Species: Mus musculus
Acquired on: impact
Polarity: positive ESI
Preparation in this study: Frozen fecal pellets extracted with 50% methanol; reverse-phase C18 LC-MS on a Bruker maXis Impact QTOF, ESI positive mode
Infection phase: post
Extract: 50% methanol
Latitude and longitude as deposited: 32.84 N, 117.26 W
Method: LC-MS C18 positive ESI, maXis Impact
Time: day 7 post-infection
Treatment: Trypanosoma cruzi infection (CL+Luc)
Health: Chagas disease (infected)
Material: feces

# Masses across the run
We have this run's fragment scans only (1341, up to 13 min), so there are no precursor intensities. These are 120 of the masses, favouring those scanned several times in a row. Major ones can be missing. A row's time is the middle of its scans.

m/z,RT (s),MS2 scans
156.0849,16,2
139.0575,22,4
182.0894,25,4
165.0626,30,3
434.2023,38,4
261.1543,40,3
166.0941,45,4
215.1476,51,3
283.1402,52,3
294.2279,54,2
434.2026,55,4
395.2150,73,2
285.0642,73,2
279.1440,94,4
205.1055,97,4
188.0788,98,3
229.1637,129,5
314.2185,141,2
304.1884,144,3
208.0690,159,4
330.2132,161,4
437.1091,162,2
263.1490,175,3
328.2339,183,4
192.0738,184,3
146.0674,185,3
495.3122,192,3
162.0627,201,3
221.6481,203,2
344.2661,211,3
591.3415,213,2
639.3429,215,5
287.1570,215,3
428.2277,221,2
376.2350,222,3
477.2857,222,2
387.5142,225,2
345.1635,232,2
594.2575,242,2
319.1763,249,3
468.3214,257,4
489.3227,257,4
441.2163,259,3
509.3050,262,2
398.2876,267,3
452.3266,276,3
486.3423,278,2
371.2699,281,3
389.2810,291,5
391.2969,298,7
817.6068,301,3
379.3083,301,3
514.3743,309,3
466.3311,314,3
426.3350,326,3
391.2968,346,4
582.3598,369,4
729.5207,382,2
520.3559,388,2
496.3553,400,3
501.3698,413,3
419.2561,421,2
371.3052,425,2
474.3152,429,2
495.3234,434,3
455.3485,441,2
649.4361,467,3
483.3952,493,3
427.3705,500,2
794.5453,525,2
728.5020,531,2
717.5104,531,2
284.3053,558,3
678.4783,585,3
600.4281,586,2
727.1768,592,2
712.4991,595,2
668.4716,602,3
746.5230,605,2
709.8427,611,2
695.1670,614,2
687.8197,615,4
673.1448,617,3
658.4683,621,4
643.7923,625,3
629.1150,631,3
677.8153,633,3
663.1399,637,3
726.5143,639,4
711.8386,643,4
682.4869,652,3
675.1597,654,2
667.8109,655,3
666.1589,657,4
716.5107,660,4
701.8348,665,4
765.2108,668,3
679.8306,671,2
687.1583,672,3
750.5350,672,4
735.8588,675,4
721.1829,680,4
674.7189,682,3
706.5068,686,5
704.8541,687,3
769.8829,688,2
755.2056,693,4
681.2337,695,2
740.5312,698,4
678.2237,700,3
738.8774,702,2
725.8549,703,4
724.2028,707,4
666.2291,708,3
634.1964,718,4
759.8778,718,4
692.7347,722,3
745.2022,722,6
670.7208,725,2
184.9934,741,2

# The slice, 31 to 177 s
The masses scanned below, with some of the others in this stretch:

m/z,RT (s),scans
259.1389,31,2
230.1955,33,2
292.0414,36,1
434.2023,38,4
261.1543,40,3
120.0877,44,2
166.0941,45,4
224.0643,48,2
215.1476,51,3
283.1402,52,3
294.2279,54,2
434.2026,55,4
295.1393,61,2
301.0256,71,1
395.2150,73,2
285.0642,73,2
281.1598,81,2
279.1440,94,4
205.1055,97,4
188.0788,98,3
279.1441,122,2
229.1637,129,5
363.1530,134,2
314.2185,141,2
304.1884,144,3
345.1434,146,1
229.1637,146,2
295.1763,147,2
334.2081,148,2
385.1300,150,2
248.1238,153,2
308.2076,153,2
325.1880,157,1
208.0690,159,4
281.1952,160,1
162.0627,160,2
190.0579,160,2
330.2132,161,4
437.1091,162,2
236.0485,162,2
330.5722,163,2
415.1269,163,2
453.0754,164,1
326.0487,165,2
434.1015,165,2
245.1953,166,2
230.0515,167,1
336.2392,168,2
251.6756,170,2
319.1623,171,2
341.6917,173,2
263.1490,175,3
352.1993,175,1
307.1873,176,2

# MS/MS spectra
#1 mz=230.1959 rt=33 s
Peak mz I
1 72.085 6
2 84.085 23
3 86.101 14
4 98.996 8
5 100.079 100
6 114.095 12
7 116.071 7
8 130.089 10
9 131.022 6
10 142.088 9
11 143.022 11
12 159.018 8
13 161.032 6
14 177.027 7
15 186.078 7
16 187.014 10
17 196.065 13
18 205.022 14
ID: Formula: undetermined. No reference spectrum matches.

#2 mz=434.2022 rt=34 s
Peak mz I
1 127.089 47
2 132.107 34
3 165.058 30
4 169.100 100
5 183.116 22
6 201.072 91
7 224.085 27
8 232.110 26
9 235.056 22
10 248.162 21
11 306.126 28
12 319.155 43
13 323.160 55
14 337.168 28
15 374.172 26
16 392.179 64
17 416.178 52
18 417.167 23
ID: Low-mass fragments fit 127.089 C6H11N2O+. Formula: undetermined. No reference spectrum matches.

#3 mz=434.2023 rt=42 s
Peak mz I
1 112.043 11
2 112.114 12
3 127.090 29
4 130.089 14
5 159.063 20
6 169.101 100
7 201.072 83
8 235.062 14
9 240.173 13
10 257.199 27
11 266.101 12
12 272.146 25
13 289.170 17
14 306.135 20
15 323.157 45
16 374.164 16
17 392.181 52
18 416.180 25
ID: Low-mass fragments fit 112.114 C7H14N+. Formula: undetermined. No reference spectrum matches.

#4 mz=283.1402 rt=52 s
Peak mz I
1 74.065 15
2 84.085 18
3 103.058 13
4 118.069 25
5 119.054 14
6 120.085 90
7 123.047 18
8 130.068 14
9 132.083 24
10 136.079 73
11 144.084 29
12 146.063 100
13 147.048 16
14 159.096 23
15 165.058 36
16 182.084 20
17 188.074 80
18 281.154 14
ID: Formula: undetermined. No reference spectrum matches.

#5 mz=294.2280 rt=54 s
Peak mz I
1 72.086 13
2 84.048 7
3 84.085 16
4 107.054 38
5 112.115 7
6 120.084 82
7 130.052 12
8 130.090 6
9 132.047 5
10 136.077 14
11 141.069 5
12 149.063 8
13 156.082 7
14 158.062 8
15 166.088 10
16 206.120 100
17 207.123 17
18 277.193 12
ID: Formula: undetermined. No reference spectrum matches.

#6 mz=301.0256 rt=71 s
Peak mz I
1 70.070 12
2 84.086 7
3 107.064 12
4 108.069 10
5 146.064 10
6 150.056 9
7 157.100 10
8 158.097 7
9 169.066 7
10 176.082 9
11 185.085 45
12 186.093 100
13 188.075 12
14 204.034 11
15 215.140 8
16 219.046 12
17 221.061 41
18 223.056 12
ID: Losses from the precursor: HPO3 to 221.061. Ranked ion formulas (unconfirmed): C12H14ClN2OS2+ 0.15. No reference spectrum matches.

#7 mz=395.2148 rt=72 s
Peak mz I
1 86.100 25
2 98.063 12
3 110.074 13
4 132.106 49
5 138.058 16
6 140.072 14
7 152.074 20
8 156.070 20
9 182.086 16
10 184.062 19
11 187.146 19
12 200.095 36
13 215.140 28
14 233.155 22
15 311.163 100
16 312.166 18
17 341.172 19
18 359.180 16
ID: Reads as calcium adduct ion (CaC15H37N3O4S+).

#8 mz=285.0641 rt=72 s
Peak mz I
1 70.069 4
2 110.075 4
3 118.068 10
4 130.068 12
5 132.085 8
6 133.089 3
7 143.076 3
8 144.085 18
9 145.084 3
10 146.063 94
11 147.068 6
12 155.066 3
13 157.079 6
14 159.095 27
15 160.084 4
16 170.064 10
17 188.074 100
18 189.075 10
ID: Best ion formula, uncertain: C11H14N2O5P+. Some main peaks are unassigned, so the spectrum may be mixed.

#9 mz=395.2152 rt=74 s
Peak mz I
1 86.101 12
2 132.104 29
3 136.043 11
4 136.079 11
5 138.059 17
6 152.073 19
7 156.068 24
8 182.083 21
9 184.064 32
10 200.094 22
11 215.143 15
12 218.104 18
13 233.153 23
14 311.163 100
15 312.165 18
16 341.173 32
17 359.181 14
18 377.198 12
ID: Reads as calcium adduct ion (CaC15H37N3O4S+).

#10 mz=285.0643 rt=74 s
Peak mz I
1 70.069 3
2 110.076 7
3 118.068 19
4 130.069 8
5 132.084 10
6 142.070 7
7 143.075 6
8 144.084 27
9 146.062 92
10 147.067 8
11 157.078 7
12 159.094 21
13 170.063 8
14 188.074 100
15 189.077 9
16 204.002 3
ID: Assigned product ions: 159.094 C10H11N2+, 146.062 C9H8NO+. Best ion formula, uncertain: C11H14N2O5P+. Some main peaks are unassigned, so the spectrum may be mixed.

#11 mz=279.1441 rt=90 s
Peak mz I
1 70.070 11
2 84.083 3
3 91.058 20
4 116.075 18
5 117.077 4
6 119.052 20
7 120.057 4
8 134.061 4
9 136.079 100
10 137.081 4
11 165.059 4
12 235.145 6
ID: Best ion formula, uncertain: C12H23O7+. This spectrum alone may not be enough to confirm it. Some main peaks are unassigned, so the spectrum may be mixed.

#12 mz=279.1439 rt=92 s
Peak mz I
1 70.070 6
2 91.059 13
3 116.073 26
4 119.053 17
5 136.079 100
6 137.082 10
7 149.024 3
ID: Best ion formula, uncertain: C12H23O7+. This spectrum alone may not be enough to confirm it. Some main peaks are unassigned, so the spectrum may be mixed.

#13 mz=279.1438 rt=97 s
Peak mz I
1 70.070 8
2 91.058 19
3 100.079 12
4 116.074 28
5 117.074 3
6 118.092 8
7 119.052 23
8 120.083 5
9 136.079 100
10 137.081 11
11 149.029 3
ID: Best ion formula, uncertain: C12H23O7+. This spectrum alone may not be enough to confirm it. Some main peaks are unassigned, so the spectrum may be mixed.

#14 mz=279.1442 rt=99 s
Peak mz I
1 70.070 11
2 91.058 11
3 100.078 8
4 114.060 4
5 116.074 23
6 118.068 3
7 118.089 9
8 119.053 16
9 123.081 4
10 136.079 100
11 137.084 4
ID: Best ion formula, uncertain: C12H23O7+. This spectrum alone may not be enough to confirm it. Some main peaks are unassigned, so the spectrum may be mixed.

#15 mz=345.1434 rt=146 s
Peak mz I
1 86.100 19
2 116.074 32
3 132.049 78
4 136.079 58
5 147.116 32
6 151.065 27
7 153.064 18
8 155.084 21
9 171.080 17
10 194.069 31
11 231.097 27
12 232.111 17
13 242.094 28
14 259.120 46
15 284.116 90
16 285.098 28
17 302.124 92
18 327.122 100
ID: Best ion formula, uncertain: C18H21N2O5+. This scan alone may not settle the call.

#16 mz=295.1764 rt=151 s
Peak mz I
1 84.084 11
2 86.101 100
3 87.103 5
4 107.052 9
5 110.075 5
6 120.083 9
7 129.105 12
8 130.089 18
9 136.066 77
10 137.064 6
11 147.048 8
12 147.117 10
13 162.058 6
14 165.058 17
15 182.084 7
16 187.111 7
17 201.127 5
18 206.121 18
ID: Best ion formula, uncertain: C14H23N4O3+. This spectrum alone may not be enough to confirm it. Some main peaks are unassigned, so the spectrum may be mixed.

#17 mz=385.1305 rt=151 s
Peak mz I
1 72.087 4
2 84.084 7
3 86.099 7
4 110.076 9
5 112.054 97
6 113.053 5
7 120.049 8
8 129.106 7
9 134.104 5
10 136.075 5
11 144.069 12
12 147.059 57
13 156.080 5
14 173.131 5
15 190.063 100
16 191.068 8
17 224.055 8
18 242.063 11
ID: Formula: undetermined. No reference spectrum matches.

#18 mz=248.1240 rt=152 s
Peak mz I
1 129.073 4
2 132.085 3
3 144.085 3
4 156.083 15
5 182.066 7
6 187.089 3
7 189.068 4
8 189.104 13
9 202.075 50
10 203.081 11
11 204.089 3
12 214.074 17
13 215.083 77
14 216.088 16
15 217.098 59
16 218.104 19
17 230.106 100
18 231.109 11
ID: Reads as metal adduct ion.

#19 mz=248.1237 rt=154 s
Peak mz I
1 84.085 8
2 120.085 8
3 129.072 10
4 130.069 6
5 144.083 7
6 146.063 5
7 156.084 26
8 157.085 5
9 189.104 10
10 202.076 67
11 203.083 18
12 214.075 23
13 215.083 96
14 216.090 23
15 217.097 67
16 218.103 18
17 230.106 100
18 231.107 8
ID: Reads as metal adduct ion.

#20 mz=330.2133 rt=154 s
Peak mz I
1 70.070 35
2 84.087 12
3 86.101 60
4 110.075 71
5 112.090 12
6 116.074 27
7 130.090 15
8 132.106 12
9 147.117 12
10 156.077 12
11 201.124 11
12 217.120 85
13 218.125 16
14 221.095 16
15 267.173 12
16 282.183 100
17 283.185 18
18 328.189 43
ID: Formula: undetermined. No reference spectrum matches.

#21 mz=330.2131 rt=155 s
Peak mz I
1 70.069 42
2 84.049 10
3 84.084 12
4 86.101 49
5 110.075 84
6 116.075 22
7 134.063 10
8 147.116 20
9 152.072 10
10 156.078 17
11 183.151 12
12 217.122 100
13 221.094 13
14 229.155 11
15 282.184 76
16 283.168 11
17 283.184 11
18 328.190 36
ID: Best ion formula, uncertain: C14H28N5O4+. This spectrum alone may not be enough to confirm it. Some main peaks are unassigned, so the spectrum may be mixed.

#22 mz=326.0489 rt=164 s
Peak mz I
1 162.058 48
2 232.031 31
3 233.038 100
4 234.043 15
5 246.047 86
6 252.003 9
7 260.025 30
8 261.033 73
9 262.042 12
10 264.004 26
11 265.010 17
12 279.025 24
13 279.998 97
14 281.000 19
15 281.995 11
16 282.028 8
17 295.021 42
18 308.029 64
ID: Ranked ion formulas (unconfirmed): C17H10ClFN3O+ 0.18. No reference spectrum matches.

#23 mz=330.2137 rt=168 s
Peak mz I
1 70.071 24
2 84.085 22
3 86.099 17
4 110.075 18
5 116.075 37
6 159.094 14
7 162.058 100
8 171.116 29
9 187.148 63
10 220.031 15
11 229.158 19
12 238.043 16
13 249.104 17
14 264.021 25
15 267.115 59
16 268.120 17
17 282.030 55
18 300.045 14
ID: Formula: undetermined. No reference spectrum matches.

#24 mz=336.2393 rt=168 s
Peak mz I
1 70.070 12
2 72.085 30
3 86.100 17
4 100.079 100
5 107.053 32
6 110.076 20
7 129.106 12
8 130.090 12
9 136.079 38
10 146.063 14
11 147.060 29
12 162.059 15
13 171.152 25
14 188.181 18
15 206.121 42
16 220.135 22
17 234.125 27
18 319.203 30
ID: Low-mass fragments fit 171.152 C9H19N2O+. Formula: undetermined. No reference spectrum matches.

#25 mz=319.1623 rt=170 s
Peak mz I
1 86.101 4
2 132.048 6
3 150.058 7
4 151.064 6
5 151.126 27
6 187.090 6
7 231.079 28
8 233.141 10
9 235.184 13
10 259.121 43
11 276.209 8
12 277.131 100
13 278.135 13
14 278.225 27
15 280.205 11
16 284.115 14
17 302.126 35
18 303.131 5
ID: Reads as metal adduct ion.

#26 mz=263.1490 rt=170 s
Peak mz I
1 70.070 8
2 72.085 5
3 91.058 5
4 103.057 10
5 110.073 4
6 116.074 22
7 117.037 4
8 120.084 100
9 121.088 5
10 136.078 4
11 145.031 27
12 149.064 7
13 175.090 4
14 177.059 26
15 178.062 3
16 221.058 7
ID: Best ion formula, uncertain: C12H23O6+. This spectrum alone may not be enough to confirm it. Some main peaks are unassigned, so the spectrum may be mixed.

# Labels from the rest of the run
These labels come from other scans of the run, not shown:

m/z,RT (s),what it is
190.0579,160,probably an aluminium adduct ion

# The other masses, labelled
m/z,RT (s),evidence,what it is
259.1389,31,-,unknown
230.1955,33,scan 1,unknown
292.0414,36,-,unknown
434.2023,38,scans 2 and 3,unknown
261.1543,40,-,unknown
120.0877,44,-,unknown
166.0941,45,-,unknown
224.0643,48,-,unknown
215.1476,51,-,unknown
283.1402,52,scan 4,unknown
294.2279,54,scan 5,unknown
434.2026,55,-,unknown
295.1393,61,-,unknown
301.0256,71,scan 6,unknown
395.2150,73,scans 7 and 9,probably a calcium adduct ion
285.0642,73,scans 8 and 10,tentatively C11H14N2O5P+ (the spectrum may be mixed)
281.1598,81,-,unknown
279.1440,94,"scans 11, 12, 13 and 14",tentatively C12H23O7+ (the spectrum may be mixed)
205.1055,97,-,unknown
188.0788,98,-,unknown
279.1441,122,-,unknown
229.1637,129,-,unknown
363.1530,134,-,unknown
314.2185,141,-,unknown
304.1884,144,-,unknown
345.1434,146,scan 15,tentatively C18H21N2O5+
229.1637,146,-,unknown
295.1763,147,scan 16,tentatively C14H23N4O3+ (the spectrum may be mixed)
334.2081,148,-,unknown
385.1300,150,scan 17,unknown
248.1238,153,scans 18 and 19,probably a metal adduct ion
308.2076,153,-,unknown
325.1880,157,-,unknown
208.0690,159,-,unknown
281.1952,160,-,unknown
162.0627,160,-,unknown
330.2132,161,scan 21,tentatively C14H28N5O4+ (the spectrum may be mixed)
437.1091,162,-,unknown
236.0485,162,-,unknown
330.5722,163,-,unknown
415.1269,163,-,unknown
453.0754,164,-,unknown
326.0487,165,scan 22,unknown
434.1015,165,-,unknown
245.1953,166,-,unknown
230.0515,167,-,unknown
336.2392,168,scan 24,unknown
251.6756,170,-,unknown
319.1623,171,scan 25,probably a metal adduct ion
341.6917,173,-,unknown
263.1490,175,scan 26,tentatively C12H23O6+ (the spectrum may be mixed)
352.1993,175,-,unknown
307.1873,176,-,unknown